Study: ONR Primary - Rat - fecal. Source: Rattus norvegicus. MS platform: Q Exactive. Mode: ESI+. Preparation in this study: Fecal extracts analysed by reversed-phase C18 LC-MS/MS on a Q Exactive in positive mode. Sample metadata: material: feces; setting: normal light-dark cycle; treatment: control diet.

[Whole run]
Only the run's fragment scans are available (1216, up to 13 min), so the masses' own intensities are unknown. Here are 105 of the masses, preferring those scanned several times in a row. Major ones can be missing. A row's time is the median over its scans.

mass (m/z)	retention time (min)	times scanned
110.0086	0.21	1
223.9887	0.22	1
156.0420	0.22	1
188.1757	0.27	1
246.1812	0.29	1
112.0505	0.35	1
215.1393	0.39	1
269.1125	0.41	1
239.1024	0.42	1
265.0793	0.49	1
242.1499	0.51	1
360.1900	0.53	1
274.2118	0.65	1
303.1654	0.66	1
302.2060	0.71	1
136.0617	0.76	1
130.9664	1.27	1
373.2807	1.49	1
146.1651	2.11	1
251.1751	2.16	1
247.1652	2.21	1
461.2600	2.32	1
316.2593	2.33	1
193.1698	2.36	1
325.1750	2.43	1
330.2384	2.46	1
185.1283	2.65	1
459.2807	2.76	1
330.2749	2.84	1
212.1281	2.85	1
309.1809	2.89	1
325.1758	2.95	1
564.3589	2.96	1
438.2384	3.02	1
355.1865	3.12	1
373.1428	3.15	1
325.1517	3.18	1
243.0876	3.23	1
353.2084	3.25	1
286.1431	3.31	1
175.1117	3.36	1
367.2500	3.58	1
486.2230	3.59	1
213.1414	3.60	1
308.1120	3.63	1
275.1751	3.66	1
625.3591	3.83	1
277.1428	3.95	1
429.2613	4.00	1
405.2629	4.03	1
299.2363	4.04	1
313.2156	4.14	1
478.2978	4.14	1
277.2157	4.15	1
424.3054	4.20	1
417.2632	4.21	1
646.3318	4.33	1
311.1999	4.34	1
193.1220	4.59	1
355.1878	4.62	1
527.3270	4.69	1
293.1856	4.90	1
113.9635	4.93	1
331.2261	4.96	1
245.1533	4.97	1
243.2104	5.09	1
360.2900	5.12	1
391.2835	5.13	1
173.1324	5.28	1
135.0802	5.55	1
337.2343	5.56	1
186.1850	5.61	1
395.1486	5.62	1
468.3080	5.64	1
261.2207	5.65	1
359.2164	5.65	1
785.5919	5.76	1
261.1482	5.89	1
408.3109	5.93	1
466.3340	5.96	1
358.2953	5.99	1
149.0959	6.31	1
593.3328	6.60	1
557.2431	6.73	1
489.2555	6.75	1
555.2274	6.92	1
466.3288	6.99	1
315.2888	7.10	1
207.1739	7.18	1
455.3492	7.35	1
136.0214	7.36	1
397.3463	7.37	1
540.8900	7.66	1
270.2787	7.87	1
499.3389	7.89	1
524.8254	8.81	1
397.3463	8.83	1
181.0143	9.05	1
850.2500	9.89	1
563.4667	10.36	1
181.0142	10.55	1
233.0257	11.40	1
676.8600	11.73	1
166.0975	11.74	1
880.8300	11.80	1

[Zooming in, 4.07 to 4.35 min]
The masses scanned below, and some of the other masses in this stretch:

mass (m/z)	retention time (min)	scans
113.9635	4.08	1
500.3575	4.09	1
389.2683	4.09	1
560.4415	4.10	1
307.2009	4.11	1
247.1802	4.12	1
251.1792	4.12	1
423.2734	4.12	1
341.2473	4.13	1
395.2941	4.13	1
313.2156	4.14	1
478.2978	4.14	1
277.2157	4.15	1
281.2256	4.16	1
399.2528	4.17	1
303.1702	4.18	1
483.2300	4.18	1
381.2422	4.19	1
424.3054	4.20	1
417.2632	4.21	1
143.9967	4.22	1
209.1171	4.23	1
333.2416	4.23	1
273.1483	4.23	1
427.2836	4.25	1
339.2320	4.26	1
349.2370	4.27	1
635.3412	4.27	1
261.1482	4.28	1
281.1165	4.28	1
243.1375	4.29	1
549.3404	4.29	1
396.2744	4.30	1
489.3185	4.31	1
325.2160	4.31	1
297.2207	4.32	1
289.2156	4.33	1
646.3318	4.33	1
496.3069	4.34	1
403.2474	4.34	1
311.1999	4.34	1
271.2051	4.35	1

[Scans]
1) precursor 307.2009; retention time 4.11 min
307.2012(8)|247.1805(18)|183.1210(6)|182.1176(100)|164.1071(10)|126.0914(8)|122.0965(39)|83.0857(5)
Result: Best ion formula, uncertain: C17H27N2O3+.
Peaks:
- 83.0857: C6H11+
- 122.0965: C8H12N+
- 126.0914: C7H12NO+
- 164.1071: C10H14NO+
- 182.1176: C10H16NO2+
- 247.1805: C15H23N2O+
- 307.2012: C17H27N2O3+ precursor

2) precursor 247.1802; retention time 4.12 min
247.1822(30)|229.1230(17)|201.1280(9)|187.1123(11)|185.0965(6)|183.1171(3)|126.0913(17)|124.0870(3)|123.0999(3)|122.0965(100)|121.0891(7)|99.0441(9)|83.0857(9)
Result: Ion formula C15H23N2O+; adduct and structure open.
Peaks:
- 83.0857: C6H11+
- 122.0965: C8H12N+
- 126.0913: C7H12NO+
- 187.1123: C13H15O+
- 201.1280: C14H17O+
- 247.1822: C15H23N2O+ precursor

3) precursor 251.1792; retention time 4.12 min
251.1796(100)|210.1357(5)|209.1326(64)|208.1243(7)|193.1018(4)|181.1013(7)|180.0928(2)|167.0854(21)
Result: Ion formula C19H23+; adduct and structure open.
Peaks:
- 167.0854: C13H11+
- 181.1013: C14H13+
- 193.1018: C15H13+
- 208.1243: C16H16+•
- 209.1326: C16H17+
- 251.1796: C19H23+ precursor

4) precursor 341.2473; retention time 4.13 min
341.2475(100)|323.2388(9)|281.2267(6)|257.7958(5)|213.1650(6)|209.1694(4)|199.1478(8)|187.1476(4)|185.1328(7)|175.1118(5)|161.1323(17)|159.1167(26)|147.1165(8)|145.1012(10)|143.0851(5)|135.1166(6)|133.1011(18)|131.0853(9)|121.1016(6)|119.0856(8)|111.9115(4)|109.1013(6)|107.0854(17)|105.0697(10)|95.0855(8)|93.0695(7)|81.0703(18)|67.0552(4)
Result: Ion formula C23H33O2+; adduct and structure open.
Peaks:
- 67.0552: C5H7+
- 81.0703: C6H9+
- 93.0695: C7H9+
- 95.0855: C7H11+
- 105.0697: C8H9+
- 107.0854: C8H11+
- 109.1013: C8H13+
- 119.0856: C9H11+
- 121.1016: C9H13+
- 131.0853: C10H11+
- 133.1011: C10H13+
- 135.1166: C10H15+
- 143.0851: C11H11+
- 145.1012: C11H13+
- 147.1165: C11H15+
- 159.1167: C12H15+
- 161.1323: C12H17+
- 175.1118: C12H15O+
- 185.1328: C14H17+
- 187.1476: C14H19+
- 199.1478: C15H19+
- 281.2267: C21H29+
- 341.2475: C23H33O2+ precursor

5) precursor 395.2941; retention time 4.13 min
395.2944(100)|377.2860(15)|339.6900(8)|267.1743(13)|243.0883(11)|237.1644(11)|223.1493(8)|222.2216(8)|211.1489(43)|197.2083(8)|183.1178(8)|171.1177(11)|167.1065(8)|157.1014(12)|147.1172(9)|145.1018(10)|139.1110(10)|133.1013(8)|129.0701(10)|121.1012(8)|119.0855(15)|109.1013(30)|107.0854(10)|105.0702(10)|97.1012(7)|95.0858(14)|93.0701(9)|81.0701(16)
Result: Ion formula C27H39O2+; adduct and structure open.
Chance of each structure:
- Calcipotriol, C=C1C(=CC=C2CCCC3(C)C2CCC3C(C)C=CC(O)C2CC2)CC(O)CC1O as [M+H-H2O]+, p=19%
- Cryptogenin, CC(CO)CCC(=O)C(C)C1C(=O)CC2C3CC=C4CC(O)CCC4(C)C3CCC21C as [M+H-2H2O]+, p=4%
- CC(C=CC=C(C)C=CC1(O)C(C)(C)CCCC1(C)O)=CC=CC=C(C)C=CCO as [M+H-H2O]+, p=4%
- C=C1C(=CC=C2CCCC3(C)C(C(C)CC=CC(C)(C)O)=CCC23)CC(O)CC1O as [M+H-H2O]+, p=4%
- C=C1C(=CC=C2CCCC3(C)C2CCC3C(C)C=CC=C2CC2)CC(O)CC1O as [M+H]+, p=3%
- other, p=66%
Peaks:
- 81.0701: C6H9+
- 93.0701: C7H9+
- 95.0858: C7H11+
- 97.1012: C7H13+
- 105.0702: C8H9+
- 107.0854: C8H11+
- 109.1013: C8H13+
- 119.0855: C9H11+
- 121.1012: C9H13+
- 129.0701: C10H9+
- 133.1013: C10H13+
- 139.1110: C9H15O+
- 145.1018: C11H13+
- 147.1172: C11H15+
- 157.1014: C12H13+
- 167.1065: C10H15O2+
- 171.1177: C13H15+
- 183.1178: C14H15+
- 211.1489: C16H19+
- 237.1644: C18H21+
- 267.1743: C19H23O+
- 395.2944: C27H39O2+ precursor

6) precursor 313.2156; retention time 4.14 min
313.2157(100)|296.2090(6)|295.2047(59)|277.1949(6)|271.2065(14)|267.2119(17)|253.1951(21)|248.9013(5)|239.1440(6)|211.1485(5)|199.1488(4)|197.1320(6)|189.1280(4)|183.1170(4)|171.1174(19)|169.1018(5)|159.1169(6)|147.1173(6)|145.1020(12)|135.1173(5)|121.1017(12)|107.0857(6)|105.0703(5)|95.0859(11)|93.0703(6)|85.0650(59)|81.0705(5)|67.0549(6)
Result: Ion formula C21H29O2+; adduct and structure open.
Peaks:
- 67.0549: C5H7+
- 81.0705: C6H9+
- 85.0650: C5H9O+
- 93.0703: C7H9+
- 95.0859: C7H11+
- 105.0703: C8H9+
- 107.0857: C8H11+
- 121.1017: C9H13+
- 135.1173: C10H15+
- 145.1020: C11H13+
- 147.1173: C11H15+
- 159.1169: C12H15+
- 169.1018: C13H13+
- 171.1174: C13H15+
- 183.1170: C14H15+
- 189.1280: C13H17O+
- 197.1320: C15H17+
- 199.1488: C15H19+
- 211.1485: C16H19+
- 239.1440: C17H19O+
- 253.1951: C19H25+
- 267.2119: C20H27+
- 271.2065: C19H27O+
- 277.1949: C21H25+
- 295.2047: C21H27O+
- 313.2157: C21H29O2+ precursor

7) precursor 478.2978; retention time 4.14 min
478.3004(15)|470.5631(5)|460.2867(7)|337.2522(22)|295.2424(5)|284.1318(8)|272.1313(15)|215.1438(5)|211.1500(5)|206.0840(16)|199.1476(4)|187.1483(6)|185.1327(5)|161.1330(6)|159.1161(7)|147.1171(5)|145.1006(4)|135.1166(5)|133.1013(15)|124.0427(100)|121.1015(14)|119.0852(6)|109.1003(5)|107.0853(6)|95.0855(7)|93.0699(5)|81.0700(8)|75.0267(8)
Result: Best ion formula, uncertain: C27H44NO4S+.
Peaks:
- 75.0267: C3H7S+
- 81.0700: C6H9+
- 93.0699: C7H9+
- 95.0855: C7H11+
- 107.0853: C8H11+
- 109.1003: C8H13+
- 119.0852: C9H11+
- 121.1015: C9H13+
- 124.0427: C3H10NO2S+
- 133.1013: C10H13+
- 135.1166: C10H15+
- 145.1006: C11H13+
- 147.1171: C11H15+
- 159.1161: C12H15+
- 161.1330: C12H17+
- 185.1327: C14H17+
- 187.1483: C14H19+
- 199.1476: C15H19+
- 206.0840: C8H16NO3S+
- 215.1438: C15H19O+
- 272.1313: C13H22NO3S+
- 284.1318: C14H22NO3S+
- 295.2424: C22H31+
- 337.2522: C24H33O+
- 460.2867: C27H42NO3S+
- 478.3004: C27H44NO4S+ precursor

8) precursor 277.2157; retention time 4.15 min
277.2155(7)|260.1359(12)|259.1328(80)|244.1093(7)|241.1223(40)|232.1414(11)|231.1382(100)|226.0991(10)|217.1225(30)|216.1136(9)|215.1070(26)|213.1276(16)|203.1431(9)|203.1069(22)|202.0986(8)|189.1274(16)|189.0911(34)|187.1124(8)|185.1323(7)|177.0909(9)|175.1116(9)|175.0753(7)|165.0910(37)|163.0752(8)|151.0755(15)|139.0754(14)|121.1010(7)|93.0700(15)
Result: Ion formula C18H29O2+; adduct and structure open. Some main peaks are unassigned, so the spectrum may be mixed.

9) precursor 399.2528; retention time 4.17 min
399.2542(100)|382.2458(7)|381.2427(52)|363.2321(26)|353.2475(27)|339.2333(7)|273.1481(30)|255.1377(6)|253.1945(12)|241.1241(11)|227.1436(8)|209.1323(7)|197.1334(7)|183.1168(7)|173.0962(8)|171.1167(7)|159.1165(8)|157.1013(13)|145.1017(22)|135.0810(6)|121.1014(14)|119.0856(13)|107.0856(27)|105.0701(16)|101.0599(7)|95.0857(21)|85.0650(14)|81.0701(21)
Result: Ion formula C25H35O4+; adduct and structure open. Class: Prenol lipids.
Peaks:
- 81.0701: C6H9+
- 85.0650: C5H9O+
- 95.0857: C7H11+
- 101.0599: C5H9O2+
- 105.0701: C8H9+
- 107.0856: C8H11+
- 119.0856: C9H11+
- 121.1014: C9H13+
- 135.0810: C9H11O+
- 145.1017: C11H13+
- 157.1013: C12H13+
- 159.1165: C12H15+
- 171.1167: C13H15+
- 173.0962: C12H13O+
- 183.1168: C14H15+
- 197.1334: C15H17+
- 209.1323: C16H17+
- 227.1436: C16H19O+
- 253.1945: C19H25+
- 255.1377: C17H19O2+
- 273.1481: C17H21O3+
- 339.2333: C23H31O2+
- 353.2475: C24H33O2+
- 363.2321: C25H31O2+
- 381.2427: C25H33O3+
- 399.2542: C25H35O4+ precursor

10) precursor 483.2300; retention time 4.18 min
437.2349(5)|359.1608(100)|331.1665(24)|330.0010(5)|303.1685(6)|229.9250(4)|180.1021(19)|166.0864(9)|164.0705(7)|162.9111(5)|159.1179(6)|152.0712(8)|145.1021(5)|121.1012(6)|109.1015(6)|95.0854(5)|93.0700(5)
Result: Fragments with one fitting formula: 152.0712 C8H10NO2+, 121.1012 C9H13+, 109.1015 C8H13+, 95.0854 C7H11+.

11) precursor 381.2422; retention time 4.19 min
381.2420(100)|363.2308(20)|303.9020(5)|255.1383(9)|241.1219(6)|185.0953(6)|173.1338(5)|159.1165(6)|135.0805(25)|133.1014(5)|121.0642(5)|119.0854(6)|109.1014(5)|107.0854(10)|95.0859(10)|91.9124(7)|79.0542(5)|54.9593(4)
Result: Ion formula C25H33O3+; adduct and structure open.
Peaks:
- 79.0542: C6H7+
- 95.0859: C7H11+
- 107.0854: C8H11+
- 109.1014: C8H13+
- 119.0854: C9H11+
- 121.0642: C8H9O+
- 133.1014: C10H13+
- 135.0805: C9H11O+
- 159.1165: C12H15+
- 185.0953: C13H13O+
- 241.1219: C16H17O2+
- 255.1383: C17H19O2+
- 363.2308: C25H31O2+
- 381.2420: C25H33O3+ precursor

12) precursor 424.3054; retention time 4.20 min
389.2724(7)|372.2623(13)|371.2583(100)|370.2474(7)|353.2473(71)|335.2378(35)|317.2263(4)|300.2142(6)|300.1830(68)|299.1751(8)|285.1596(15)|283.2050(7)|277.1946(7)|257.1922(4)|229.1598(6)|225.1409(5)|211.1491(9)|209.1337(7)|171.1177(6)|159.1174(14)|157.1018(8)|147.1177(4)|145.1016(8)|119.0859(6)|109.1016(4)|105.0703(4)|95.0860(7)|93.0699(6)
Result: Likely formula C24H38O5 ([M+NH4]+, ion C24H42NO5+). Class: Steroids and steroid derivatives.
Peaks:
- 93.0699: C7H9+
- 95.0860: C7H11+
- 105.0703: C8H9+
- 109.1016: C8H13+
- 119.0859: C9H11+
- 145.1016: C11H13+
- 147.1177: C11H15+
- 157.1018: C12H13+
- 159.1174: C12H15+
- 171.1177: C13H15+
- 211.1491: C16H19+
- 229.1598: C16H21O+
- 277.1946: C21H25+
- 335.2378: C24H31O+
- 353.2473: C24H33O2+
- 371.2583: C24H35O3+

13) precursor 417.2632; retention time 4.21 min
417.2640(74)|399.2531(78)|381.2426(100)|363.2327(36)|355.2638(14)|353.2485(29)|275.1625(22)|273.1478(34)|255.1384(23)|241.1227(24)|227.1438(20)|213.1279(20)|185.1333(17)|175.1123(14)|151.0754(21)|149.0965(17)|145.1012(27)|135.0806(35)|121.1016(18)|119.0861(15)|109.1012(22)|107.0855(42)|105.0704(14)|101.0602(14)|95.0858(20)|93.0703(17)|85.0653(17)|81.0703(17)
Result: Ion formula C25H37O5+; adduct and structure open. Class: Prenol lipids.
Peaks:
- 81.0703: C6H9+
- 85.0653: C5H9O+
- 93.0703: C7H9+
- 95.0858: C7H11+
- 101.0602: C5H9O2+
- 105.0704: C8H9+
- 107.0855: C8H11+
- 109.1012: C8H13+
- 119.0861: C9H11+
- 121.1016: C9H13+
- 135.0806: C9H11O+
- 145.1012: C11H13+
- 149.0965: C10H13O+
- 151.0754: C9H11O2+
- 175.1123: C12H15O+
- 185.1333: C14H17+
- 213.1279: C15H17O+
- 227.1438: C16H19O+
- 241.1227: C16H17O2+
- 255.1384: C17H19O2+
- 273.1478: C17H21O3+
- 353.2485: C24H33O2+
- 355.2638: C24H35O2+
- 363.2327: C25H31O2+
- 381.2426: C25H33O3+
- 399.2531: C25H35O4+
- 417.2640: C25H37O5+ precursor

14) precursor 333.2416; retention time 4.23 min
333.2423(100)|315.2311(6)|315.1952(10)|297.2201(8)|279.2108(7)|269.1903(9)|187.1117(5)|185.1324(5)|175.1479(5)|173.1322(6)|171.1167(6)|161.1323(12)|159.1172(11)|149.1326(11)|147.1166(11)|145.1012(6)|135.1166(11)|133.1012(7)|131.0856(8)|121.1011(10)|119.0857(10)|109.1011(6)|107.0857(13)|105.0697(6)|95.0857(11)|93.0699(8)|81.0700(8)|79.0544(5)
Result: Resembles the [M+H]+ spectrum of FA 20:5 ethyl ester (m/z 331.2632); the precursor differs by +O -CH2. 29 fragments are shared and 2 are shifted. That gives C21H32O3 ([M+H]+). Treat the relationship as a lead only.
Peaks:
- 79.0544: C6H7+
- 81.0700: C6H9+
- 93.0699: C7H9+
- 95.0857: C7H11+
- 105.0697: C8H9+
- 107.0857: C8H11+
- 109.1011: C8H13+
- 119.0857: C9H11+
- 121.1011: C9H13+
- 131.0856: C10H11+
- 133.1012: C10H13+
- 135.1166: C10H15+
- 145.1012: C11H13+
- 147.1166: C11H15+
- 149.1326: C11H17+
- 159.1172: C12H15+
- 161.1323: C12H17+
- 171.1167: C13H15+
- 173.1322: C13H17+
- 175.1479: C13H19+
- 185.1324: C14H17+
- 187.1117: C13H15O+
- 269.1903: C19H25O+
- 333.2423: C21H33O3+ precursor

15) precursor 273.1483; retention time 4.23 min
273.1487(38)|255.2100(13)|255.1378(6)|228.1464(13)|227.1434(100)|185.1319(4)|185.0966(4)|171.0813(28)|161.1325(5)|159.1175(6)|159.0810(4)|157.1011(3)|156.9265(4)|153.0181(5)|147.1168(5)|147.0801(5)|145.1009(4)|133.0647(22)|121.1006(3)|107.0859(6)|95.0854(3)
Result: Ion formula C17H21O3+; adduct and structure open.
Peaks:
- 107.0859: C8H11+
- 133.0647: C9H9O+
- 147.0801: C10H11O+
- 147.1168: C11H15+
- 159.1175: C12H15+
- 161.1325: C12H17+
- 171.0813: C12H11O+
- 185.0966: C13H13O+
- 185.1319: C14H17+
- 227.1434: C16H19O+
- 255.1378: C17H19O2+
- 273.1487: C17H21O3+ precursor

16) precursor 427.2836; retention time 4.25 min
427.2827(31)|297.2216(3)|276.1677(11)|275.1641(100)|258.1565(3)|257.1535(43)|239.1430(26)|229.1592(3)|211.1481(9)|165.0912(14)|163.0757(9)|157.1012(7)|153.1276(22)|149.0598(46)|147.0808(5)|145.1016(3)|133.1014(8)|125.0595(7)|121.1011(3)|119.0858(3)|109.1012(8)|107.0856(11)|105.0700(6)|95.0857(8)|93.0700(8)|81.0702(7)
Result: Best ion formula, uncertain: C27H39O4+.
Peaks:
- 81.0702: C6H9+
- 93.0700: C7H9+
- 95.0857: C7H11+
- 105.0700: C8H9+
- 107.0856: C8H11+
- 109.1012: C8H13+
- 125.0595: C7H9O2+
- 133.1014: C10H13+
- 147.0808: C10H11O+
- 149.0598: C9H9O2+
- 153.1276: C10H17O+
- 157.1012: C12H13+
- 163.0757: C10H11O2+
- 165.0912: C10H13O2+
- 211.1481: C16H19+
- 239.1430: C17H19O+
- 257.1535: C17H21O2+
- 275.1641: C17H23O3+
- 427.2827: C27H39O4+ precursor

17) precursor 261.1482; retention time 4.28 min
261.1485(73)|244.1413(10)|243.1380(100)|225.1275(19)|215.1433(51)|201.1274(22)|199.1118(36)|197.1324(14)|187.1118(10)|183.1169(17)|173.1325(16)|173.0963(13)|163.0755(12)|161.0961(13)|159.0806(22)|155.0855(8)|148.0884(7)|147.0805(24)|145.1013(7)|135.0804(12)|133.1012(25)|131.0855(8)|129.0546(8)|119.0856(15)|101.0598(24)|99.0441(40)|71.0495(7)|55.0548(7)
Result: Likely formula C16H20O3 ([M+H]+, ion C16H21O3+).
Chance of each structure:
- CC(O)C=CC1C=CC(=O)C1=CCCCCCC(=O)O as [M+H-H2O]+, p=5%
- CC=CCC1C=CC(=O)C1=CCC1CCCC(=O)O1 as [M+H]+, p=5%
- other, p=90%
Peaks:
- 55.0548: C4H7+
- 71.0495: C4H7O+
- 99.0441: C5H7O2+
- 101.0598: C5H9O2+
- 119.0856: C9H11+
- 129.0546: C6H9O3+
- 131.0855: C10H11+
- 133.1012: C10H13+
- 135.0804: C9H11O+
- 145.1013: C11H13+
- 147.0805: C10H11O+
- 155.0855: C12H11+
- 159.0806: C11H11O+
- 161.0961: C11H13O+
- 163.0755: C10H11O2+
- 173.0963: C12H13O+
- 173.1325: C13H17+
- 183.1169: C14H15+
- 187.1118: C13H15O+
- 197.1324: C15H17+
- 199.1118: C14H15O+
- 201.1274: C14H17O+
- 215.1433: C15H19O+
- 225.1275: C16H17O+
- 243.1380: C16H19O2+
- 261.1485: C16H21O3+ precursor

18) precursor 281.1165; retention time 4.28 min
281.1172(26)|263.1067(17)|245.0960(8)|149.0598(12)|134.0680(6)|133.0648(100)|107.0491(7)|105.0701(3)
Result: Ion formula C18H17O3+; adduct and structure open. Class: Furanoid lignans.
Peaks:
- 107.0491: C7H7O+
- 133.0648: C9H9O+
- 149.0598: C9H9O2+
- 245.0960: C18H13O+
- 263.1067: C18H15O2+
- 281.1172: C18H17O3+ precursor

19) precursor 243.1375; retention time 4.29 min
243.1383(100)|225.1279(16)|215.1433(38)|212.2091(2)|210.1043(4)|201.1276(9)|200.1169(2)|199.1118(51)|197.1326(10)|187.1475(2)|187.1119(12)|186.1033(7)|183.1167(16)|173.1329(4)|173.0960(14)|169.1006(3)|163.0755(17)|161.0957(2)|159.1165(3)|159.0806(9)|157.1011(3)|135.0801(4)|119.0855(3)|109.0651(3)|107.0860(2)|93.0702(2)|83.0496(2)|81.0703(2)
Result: Elutes with scan 17, and the two masses fit one molecule, C16H20O3, as [M+H]+ there and [M+H-H2O]+ here. The ion is then C16H19O2+.
Peaks:
- 81.0703: C6H9+
- 83.0496: C5H7O+
- 93.0702: C7H9+
- 107.0860: C8H11+
- 109.0651: C7H9O+
- 119.0855: C9H11+
- 135.0801: C9H11O+
- 157.1011: C12H13+
- 159.0806: C11H11O+
- 159.1165: C12H15+
- 161.0957: C11H13O+
- 163.0755: C10H11O2+
- 169.1006: C13H13+
- 173.0960: C12H13O+
- 173.1329: C13H17+
- 183.1167: C14H15+
- 186.1033: C13H14O+•
- 187.1119: C13H15O+
- 187.1475: C14H19+
- 197.1326: C15H17+
- 199.1118: C14H15O+
- 201.1276: C14H17O+
- 215.1433: C15H19O+
- 225.1279: C16H17O+
- 243.1383: C16H19O2+ precursor

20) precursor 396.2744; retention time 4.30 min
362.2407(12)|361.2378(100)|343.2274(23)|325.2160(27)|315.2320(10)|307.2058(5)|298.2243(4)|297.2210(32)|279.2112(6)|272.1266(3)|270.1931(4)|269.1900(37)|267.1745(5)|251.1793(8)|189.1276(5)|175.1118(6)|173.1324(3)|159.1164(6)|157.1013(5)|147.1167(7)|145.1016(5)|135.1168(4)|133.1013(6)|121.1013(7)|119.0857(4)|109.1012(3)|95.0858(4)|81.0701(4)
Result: Likely formula C22H34O5 ([M+NH4]+, ion C22H38NO5+). Class: Steroids and steroid derivatives.
Peaks:
- 81.0701: C6H9+
- 95.0858: C7H11+
- 121.1013: C9H13+
- 133.1013: C10H13+
- 135.1168: C10H15+
- 145.1016: C11H13+
- 147.1167: C11H15+
- 157.1013: C12H13+
- 159.1164: C12H15+
- 175.1118: C12H15O+
- 189.1276: C13H17O+
- 251.1793: C19H23+
- 267.1745: C19H23O+
- 269.1900: C19H25O+
- 279.2112: C21H27+
- 297.2210: C21H29O+
- 307.2058: C22H27O+
- 315.2320: C21H31O2+
- 325.2160: C22H29O2+
- 343.2274: C22H31O3+
- 361.2378: C22H33O4+

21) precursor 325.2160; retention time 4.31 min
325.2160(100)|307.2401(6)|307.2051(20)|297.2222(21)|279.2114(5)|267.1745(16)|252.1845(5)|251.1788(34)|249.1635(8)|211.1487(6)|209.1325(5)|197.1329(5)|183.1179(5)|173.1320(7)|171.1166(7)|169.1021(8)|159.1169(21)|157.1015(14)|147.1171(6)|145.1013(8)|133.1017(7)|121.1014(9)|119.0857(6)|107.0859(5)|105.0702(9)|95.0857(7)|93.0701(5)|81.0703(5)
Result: Ion formula C22H29O2+; adduct and structure open.
Peaks:
- 81.0703: C6H9+
- 93.0701: C7H9+
- 95.0857: C7H11+
- 105.0702: C8H9+
- 107.0859: C8H11+
- 119.0857: C9H11+
- 121.1014: C9H13+
- 133.1017: C10H13+
- 145.1013: C11H13+
- 147.1171: C11H15+
- 157.1015: C12H13+
- 159.1169: C12H15+
- 169.1021: C13H13+
- 171.1166: C13H15+
- 173.1320: C13H17+
- 183.1179: C14H15+
- 197.1329: C15H17+
- 209.1325: C16H17+
- 211.1487: C16H19+
- 249.1635: C19H21+
- 251.1788: C19H23+
- 267.1745: C19H23O+
- 279.2114: C21H27+
- 297.2222: C21H29O+
- 307.2051: C22H27O+
- 325.2160: C22H29O2+ precursor

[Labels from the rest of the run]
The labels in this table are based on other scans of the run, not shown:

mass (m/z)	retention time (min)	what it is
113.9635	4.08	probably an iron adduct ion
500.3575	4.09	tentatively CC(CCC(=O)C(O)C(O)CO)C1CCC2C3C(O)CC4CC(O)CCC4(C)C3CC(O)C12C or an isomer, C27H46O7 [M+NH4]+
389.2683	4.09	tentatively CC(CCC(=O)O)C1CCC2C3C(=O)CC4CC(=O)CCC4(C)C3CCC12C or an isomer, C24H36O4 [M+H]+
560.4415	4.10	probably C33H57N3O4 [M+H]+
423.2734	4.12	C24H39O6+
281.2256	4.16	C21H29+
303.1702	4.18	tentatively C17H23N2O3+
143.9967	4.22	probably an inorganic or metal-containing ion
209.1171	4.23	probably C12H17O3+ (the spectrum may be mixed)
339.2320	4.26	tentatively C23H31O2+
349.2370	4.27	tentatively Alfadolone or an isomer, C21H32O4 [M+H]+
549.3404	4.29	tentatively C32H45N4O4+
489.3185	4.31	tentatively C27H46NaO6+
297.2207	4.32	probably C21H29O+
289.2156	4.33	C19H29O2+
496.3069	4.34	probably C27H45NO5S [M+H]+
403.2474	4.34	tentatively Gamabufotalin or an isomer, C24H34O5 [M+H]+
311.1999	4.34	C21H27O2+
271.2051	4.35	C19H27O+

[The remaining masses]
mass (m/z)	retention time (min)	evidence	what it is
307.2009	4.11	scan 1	tentatively C17H27N2O3+
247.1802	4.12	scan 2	C15H23N2O+
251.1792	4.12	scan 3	C19H23+
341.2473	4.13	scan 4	C23H33O2+
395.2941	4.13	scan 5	C27H39O2+
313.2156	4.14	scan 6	C21H29O2+
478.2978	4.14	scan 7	tentatively C27H44NO4S+
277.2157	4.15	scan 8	probably C18H29O2+ (the spectrum may be mixed)
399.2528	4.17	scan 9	C25H35O4+
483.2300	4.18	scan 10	unlabelled
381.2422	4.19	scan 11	C25H33O3+
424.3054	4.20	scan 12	probably C24H38O5 [M+NH4]+
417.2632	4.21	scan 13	C25H37O5+
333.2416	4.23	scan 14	probably C21H32O3 [M+H]+
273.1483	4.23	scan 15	C17H21O3+
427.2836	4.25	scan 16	tentatively C27H39O4+
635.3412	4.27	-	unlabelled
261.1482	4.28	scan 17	probably C16H20O3 [M+H]+
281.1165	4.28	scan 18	C18H17O3+
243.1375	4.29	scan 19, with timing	probably [M+H-H2O]+ of the molecule that gives 261.1482 (C16H20O3)
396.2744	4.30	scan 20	probably C22H34O5 [M+NH4]+
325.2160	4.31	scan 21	C22H29O2+
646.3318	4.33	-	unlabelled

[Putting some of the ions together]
- At 4.28 min, 2 masses probably come from one molecule, C16H20O3: 261.1482 [M+H]+ and 243.1375 [M+H-H2O]+.